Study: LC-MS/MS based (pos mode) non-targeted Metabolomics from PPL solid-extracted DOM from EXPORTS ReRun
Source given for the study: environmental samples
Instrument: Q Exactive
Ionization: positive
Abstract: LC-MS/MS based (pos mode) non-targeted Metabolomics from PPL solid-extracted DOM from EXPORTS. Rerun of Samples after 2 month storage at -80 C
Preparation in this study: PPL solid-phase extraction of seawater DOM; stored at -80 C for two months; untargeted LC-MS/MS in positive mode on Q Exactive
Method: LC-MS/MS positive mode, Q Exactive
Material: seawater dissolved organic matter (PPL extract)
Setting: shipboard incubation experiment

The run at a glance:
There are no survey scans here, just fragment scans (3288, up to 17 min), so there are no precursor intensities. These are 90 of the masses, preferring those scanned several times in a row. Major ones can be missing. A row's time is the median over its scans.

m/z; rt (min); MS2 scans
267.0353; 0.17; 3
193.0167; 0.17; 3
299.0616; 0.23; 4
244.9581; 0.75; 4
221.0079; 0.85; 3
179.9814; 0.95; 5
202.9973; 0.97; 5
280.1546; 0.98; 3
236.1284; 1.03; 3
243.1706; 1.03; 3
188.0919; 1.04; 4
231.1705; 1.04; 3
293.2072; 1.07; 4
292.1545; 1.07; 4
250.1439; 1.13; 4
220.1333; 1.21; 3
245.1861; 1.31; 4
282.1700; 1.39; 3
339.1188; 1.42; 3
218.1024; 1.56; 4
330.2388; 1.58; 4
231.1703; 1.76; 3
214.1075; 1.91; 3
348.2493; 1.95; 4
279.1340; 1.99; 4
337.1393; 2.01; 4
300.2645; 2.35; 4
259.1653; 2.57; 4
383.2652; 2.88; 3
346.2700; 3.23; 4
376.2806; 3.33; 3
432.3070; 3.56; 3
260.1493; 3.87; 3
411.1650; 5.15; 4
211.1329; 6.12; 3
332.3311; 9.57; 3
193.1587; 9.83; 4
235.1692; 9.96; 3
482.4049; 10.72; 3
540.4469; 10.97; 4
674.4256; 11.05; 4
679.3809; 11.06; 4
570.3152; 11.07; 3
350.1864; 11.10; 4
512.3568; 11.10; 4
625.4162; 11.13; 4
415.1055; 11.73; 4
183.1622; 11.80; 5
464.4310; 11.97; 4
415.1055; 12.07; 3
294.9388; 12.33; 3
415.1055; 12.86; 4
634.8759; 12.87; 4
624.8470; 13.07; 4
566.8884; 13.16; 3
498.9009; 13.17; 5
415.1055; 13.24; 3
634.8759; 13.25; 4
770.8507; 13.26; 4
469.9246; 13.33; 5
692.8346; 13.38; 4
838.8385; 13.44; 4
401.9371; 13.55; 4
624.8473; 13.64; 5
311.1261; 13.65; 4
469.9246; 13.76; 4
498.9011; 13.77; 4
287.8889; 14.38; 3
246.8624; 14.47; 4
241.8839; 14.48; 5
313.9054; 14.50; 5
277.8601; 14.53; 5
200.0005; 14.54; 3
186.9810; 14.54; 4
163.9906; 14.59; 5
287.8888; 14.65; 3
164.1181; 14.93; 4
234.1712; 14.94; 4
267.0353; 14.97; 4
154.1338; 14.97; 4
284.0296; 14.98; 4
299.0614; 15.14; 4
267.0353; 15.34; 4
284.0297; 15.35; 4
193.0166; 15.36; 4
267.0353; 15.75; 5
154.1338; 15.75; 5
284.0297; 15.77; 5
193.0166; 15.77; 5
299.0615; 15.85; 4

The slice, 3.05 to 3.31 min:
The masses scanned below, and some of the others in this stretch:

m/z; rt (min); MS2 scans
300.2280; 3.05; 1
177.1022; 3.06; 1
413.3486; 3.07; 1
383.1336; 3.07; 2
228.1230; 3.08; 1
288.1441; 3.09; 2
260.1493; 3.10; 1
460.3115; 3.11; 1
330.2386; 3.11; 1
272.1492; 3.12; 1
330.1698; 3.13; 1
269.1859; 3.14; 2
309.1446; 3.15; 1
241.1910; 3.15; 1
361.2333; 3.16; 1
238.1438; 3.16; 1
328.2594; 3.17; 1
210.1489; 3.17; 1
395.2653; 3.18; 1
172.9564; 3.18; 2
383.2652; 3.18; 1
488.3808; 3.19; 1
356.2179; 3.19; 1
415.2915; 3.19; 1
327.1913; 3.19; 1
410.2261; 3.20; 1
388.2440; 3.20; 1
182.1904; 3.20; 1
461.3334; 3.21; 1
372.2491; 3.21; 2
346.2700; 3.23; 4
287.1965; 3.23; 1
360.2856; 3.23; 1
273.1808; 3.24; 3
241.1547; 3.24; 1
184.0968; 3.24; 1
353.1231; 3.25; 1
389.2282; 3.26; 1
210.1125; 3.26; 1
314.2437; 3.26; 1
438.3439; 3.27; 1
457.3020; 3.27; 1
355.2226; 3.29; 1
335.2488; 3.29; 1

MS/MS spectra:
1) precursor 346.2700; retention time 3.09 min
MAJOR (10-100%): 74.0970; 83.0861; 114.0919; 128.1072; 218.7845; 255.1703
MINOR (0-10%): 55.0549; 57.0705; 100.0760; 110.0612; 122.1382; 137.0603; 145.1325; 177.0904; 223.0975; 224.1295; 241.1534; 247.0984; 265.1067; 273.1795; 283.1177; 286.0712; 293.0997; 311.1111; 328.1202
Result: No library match. Tentative formulas, best first: C17H36N3O4+ 0.31. Fragments with one fitting formula: 128.1072 C7H14NO+, 114.0919 C6H12NO+, 100.0760 C5H10NO+, 83.0861 C6H11+, 74.0970 C4H12N+, 57.0705 C4H9+, 55.0549 C4H7+.

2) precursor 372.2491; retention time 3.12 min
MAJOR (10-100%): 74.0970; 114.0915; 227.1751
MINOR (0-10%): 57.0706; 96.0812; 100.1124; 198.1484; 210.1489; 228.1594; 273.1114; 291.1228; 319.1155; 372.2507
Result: C18H34N3O5+; most likely C18H33N3O5 as [M+H]+. No structure assigned. A better scan would help confirm this. Confidence 0.71.
Annotated peaks:
  372.2507 = precursor
  228.1594 = C12H22NO3+
  227.1751 = C12H23N2O2+
  210.1489 = C12H20NO2+
  114.0915 = C6H12NO+
  100.1124 = C6H14N+
  96.0812 = C6H10N+
  74.0970 = C4H12N+
  57.0706 = C4H9+

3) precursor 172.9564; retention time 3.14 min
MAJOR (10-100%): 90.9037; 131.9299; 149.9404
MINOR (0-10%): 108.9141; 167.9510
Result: Reads as inorganic or metal-containing ion. Confidence 0.80.

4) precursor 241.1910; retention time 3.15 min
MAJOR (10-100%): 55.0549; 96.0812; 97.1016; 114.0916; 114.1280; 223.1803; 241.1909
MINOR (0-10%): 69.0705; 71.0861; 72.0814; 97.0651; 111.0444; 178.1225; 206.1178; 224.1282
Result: Ion formula probably C13H25N2O2+. Confidence 0.66.
Annotated peaks:
  241.1909 = precursor
  223.1803 = C13H23N2O+ (H2O lost)
  178.1225 = C11H16NO+
  114.1280 = C7H16N+
  114.0916 = C6H12NO+
  111.0444 = C6H7O2+
  97.1016 = C7H13+
  97.0651 = C6H9O+
  96.0812 = C6H10N+
  72.0814 = C4H10N+
  71.0861 = C5H11+
  69.0705 = C5H9+
  55.0549 = C4H7+

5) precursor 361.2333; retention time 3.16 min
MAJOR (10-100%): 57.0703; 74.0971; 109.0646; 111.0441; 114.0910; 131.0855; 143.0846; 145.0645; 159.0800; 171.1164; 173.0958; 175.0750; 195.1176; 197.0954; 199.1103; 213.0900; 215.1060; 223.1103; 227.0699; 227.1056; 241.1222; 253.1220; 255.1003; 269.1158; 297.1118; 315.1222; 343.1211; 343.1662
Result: Ion formula probably C17H33N2O6+. This ion alone may not settle the call.

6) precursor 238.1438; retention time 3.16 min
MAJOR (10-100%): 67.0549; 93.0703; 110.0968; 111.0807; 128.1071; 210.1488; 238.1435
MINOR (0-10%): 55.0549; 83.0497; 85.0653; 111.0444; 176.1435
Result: The ion is C13H20NO3+. Confidence 0.99.
Annotated peaks:
  238.1435 = precursor
  210.1488 = C12H20NO2+ (CO lost)
  176.1435 = C12H18N+ (CH2O3 lost)
  128.1071 = C7H14NO+
  111.0807 = C7H11O+
  111.0444 = C6H7O2+
  110.0968 = C7H12N+
  93.0703 = C7H9+
  85.0653 = C5H9O+
  83.0497 = C5H7O+
  67.0549 = C5H7+
  55.0549 = C4H7+

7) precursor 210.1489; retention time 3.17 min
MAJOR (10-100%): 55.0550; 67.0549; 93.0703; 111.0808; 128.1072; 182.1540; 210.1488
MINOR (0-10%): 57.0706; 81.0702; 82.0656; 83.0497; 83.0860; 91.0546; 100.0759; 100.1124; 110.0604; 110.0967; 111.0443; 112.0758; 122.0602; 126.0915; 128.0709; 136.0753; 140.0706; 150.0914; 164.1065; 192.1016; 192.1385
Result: The ion is C12H20NO2+. Confidence 0.98.
Annotated peaks:
  210.1488 = precursor
  192.1385 = C12H18NO+ (H2O lost)
  182.1540 = C11H20NO+ (CO lost)
  164.1065 = C10H14NO+ (C2H6O lost)
  150.0914 = C9H12NO+ (C3H8O lost)
  140.0706 = C7H10NO2+ (C5H10 lost)
  136.0753 = C8H10NO+ (C4H10O lost)
  128.1072 = C7H14NO+ (C5H6O lost)
  128.0709 = C6H10NO2+ (C6H10 lost)
  126.0915 = C7H12NO+ (C5H8O lost)
  122.0602 = C7H8NO+ (C5H12O lost)
  112.0758 = C6H10NO+ (C6H10O lost)
  111.0808 = C7H11O+ (C5H9NO lost)
  111.0443 = C6H7O2+ (C6H13N lost)
  110.0967 = C7H12N+
  110.0604 = C6H8NO+
  100.1124 = C6H14N+
  100.0759 = C5H10NO+
  93.0703 = C7H9+
  91.0546 = C7H7+
  83.0860 = C6H11+
  83.0497 = C5H7O+
  82.0656 = C5H8N+
  81.0702 = C6H9+
  67.0549 = C5H7+
  57.0706 = C4H9+
  55.0550 = C4H7+

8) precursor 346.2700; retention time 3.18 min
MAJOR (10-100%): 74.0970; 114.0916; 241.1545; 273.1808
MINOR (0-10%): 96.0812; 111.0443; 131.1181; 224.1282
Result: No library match. Tentative formulas, best first: C17H36N3O4+ 0.74. If C17H36N3O4+: peaks explained: 273.1808 C13H25N2O4+, 131.1181 C6H15N2O+, 114.0916 C6H12NO+, 111.0443 C6H7O2+, 96.0812 C6H10N+, 74.0970 C4H12N+.

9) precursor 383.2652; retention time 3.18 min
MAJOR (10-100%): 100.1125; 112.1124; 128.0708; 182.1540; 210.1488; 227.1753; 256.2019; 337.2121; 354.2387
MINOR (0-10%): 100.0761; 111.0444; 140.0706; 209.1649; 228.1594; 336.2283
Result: C19H35N4O4+; most likely C19H34N4O4 as [M+H]+. No structure assigned. Confidence 0.87.
Annotated peaks:
  354.2387 = C18H32N3O4+ (CH3N lost)
  337.2121 = C18H29N2O4+ (CH6N2 lost)
  336.2283 = C18H30N3O3+ (CH5NO lost)
  256.2019 = C13H26N3O2+
  228.1594 = C12H22NO3+
  227.1753 = C12H23N2O2+
  210.1488 = C12H20NO2+
  209.1649 = C12H21N2O+
  182.1540 = C11H20NO+
  140.0706 = C7H10NO2+
  128.0708 = C6H10NO2+
  112.1124 = C7H14N+
  111.0444 = C6H7O2+
  100.1125 = C6H14N+
  100.0761 = C5H10NO+

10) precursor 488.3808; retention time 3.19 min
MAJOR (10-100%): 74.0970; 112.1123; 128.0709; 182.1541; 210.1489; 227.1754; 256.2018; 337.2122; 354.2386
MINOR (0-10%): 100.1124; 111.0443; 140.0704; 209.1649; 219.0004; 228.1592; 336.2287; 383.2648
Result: Ion formula probably C24H50N5O5+. This ion alone may not settle the call. Confidence 0.78.
Annotated peaks:
  256.2018 = C13H26N3O2+
  228.1592 = C12H22NO3+
  227.1754 = C12H23N2O2+
  210.1489 = C12H20NO2+
  209.1649 = C12H21N2O+
  182.1541 = C11H20NO+
  140.0704 = C7H10NO2+
  128.0709 = C6H10NO2+
  112.1123 = C7H14N+
  111.0443 = C6H7O2+
  100.1124 = C6H14N+
  74.0970 = C4H12N+

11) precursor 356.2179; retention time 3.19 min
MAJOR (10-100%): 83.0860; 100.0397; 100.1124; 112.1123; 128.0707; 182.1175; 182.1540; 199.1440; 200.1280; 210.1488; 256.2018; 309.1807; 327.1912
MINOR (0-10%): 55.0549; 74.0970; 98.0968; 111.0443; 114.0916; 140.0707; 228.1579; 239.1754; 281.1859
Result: Ion formula probably C17H30N3O5+. Confidence 0.56.
Annotated peaks:
  281.1859 = C15H25N2O3+ (C2H5NO2 lost)
  256.2018 = C13H26N3O2+
  239.1754 = C13H23N2O2+
  210.1488 = C12H20NO2+
  200.1280 = C10H18NO3+
  199.1440 = C10H19N2O2+
  182.1540 = C11H20NO+
  182.1175 = C10H16NO2+
  140.0707 = C7H10NO2+
  128.0707 = C6H10NO2+
  114.0916 = C6H12NO+
  112.1123 = C7H14N+
  111.0443 = C6H7O2+
  100.1124 = C6H14N+
  100.0397 = C4H6NO2+
  98.0968 = C6H12N+
  83.0860 = C6H11+
  74.0970 = C4H12N+
  55.0549 = C4H7+

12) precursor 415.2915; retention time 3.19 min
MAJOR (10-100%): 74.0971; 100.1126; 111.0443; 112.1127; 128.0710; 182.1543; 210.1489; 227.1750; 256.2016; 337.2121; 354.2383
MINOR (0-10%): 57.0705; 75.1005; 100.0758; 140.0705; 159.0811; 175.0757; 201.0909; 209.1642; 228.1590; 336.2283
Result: The ion is C20H39N4O5+. Confidence 0.94.
Annotated peaks:
  337.2121 = C18H29N2O4+
  336.2283 = C18H30N3O3+
  210.1489 = C12H20NO2+
  201.0909 = C13H13O2+
  182.1543 = C11H20NO+
  175.0757 = C11H11O2+
  159.0811 = C11H11O+
  140.0705 = C7H10NO2+
  128.0710 = C6H10NO2+
  112.1127 = C7H14N+
  111.0443 = C6H7O2+
  100.1126 = C6H14N+
  100.0758 = C5H10NO+
  74.0971 = C4H12N+
  57.0705 = C4H9+

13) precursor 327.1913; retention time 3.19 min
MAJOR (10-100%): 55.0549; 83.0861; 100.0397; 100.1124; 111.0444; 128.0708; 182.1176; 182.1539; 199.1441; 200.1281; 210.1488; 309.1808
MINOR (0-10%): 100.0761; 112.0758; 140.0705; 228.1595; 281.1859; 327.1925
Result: Ion formula probably C16H27N2O5+. Confidence 0.84.
Annotated peaks:
  327.1925 = precursor
  309.1808 = C16H25N2O4+ (H2O lost)
  281.1859 = C15H25N2O3+ (CH2O2 lost)
  228.1595 = C12H22NO3+ (C4H5NO2 lost)
  210.1488 = C12H20NO2+
  200.1281 = C10H18NO3+
  199.1441 = C10H19N2O2+
  182.1539 = C11H20NO+
  182.1176 = C10H16NO2+
  140.0705 = C7H10NO2+
  128.0708 = C6H10NO2+
  112.0758 = C6H10NO+
  111.0444 = C6H7O2+
  100.1124 = C6H14N+
  100.0761 = C5H10NO+
  100.0397 = C4H6NO2+
  83.0861 = C6H11+
  55.0549 = C4H7+

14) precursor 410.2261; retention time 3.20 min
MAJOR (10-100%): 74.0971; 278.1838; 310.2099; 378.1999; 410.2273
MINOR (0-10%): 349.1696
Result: Ion formula probably C18H33N3NaO6+. This ion alone may not settle the call. Confidence 0.59.
Annotated peaks:
  410.2273 = precursor
  378.1999 = C17H29N3NaO5+ (CH4O lost)
  278.1838 = C13H25N3NaO2+
  74.0971 = C4H12N+

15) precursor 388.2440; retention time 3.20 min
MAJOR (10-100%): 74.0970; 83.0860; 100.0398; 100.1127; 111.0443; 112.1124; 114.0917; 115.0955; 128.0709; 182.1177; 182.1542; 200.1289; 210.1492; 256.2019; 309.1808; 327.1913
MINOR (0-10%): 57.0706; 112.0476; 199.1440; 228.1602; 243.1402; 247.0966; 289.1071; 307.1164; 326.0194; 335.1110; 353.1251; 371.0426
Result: Ion formula probably C18H34N3O6+. A better scan would help confirm this. Confidence 0.84.
Annotated peaks:
  327.1913 = C16H27N2O5+ (C2H7NO lost)
  309.1808 = C16H25N2O4+
  256.2019 = C13H26N3O2+
  228.1602 = C12H22NO3+
  210.1492 = C12H20NO2+
  200.1289 = C10H18NO3+
  199.1440 = C10H19N2O2+
  182.1542 = C11H20NO+
  182.1177 = C10H16NO2+
  128.0709 = C6H10NO2+
  114.0917 = C6H12NO+
  112.1124 = C7H14N+
  111.0443 = C6H7O2+
  100.1127 = C6H14N+
  100.0398 = C4H6NO2+
  83.0860 = C6H11+
  74.0970 = C4H12N+
  57.0706 = C4H9+

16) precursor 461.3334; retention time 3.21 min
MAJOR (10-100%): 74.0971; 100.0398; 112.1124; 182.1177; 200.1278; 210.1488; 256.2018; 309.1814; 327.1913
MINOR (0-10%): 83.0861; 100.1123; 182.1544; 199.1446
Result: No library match. No formula scored well. Fragments with one fitting formula: 112.1124 C7H14N+, 100.0398 C4H6NO2+, 83.0861 C6H11+, 74.0971 C4H12N+.

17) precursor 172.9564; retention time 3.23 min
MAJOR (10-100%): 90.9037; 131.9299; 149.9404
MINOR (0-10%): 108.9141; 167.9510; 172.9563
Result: Reads as inorganic or metal-containing ion. Confidence 0.80.

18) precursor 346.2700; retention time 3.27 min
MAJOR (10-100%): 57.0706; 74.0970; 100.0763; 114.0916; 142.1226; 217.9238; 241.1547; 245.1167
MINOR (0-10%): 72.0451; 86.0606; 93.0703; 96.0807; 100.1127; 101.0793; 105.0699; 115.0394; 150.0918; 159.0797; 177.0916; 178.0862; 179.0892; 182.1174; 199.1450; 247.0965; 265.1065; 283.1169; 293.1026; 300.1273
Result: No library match. Tentative formulas, best first: C17H36N3O4+ 0.31. Fragments with one fitting formula: 142.1226 C8H16NO+, 114.0916 C6H12NO+, 105.0699 C8H9+, 100.1127 C6H14N+, 100.0763 C5H10NO+, 86.0606 C4H8NO+, 74.0970 C4H12N+.

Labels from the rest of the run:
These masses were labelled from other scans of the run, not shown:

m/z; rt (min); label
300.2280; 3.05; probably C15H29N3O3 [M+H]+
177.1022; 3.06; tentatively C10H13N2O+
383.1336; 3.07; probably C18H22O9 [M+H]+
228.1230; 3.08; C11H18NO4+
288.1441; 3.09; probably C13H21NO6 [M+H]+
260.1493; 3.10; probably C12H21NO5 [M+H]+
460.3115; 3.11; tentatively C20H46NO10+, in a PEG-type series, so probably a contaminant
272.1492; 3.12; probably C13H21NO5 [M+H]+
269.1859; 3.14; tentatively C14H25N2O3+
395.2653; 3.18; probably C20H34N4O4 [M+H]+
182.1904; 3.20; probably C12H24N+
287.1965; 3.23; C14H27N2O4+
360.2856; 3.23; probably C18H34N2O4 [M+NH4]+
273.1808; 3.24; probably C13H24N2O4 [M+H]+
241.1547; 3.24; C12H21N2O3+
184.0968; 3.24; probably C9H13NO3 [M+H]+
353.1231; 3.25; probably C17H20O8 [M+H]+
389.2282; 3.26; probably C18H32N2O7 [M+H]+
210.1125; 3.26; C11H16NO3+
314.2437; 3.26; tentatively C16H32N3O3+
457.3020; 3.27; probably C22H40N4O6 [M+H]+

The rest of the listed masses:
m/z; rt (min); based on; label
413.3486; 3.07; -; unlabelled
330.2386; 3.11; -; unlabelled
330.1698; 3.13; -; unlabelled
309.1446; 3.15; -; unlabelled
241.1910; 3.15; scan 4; tentatively C13H25N2O2+
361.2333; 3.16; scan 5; tentatively C17H33N2O6+
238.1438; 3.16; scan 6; C13H20NO3+
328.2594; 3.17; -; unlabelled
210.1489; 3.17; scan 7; C12H20NO2+
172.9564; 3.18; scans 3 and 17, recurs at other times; probably an inorganic or metal-containing ion (perhaps background, or a peak's tail)
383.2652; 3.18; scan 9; probably C19H34N4O4 [M+H]+
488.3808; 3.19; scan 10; tentatively C24H50N5O5+
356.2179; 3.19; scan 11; tentatively C17H30N3O5+
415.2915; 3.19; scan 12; C20H39N4O5+
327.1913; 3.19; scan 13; tentatively C16H27N2O5+
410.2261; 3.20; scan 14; tentatively C18H33N3NaO6+
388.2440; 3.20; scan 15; tentatively C18H34N3O6+
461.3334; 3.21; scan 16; unlabelled
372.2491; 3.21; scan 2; probably C18H33N3O5 [M+H]+
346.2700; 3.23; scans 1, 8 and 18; unlabelled
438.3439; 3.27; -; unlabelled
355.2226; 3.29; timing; probably [M+H-NH3]+ of the molecule that gives 372.2491 (C18H33N3O5)
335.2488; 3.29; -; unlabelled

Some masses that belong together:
- At 3.21 min, 2 masses probably come from one molecule, C18H33N3O5: 372.2491 [M+H]+ and 355.2226 [M+H-NH3]+.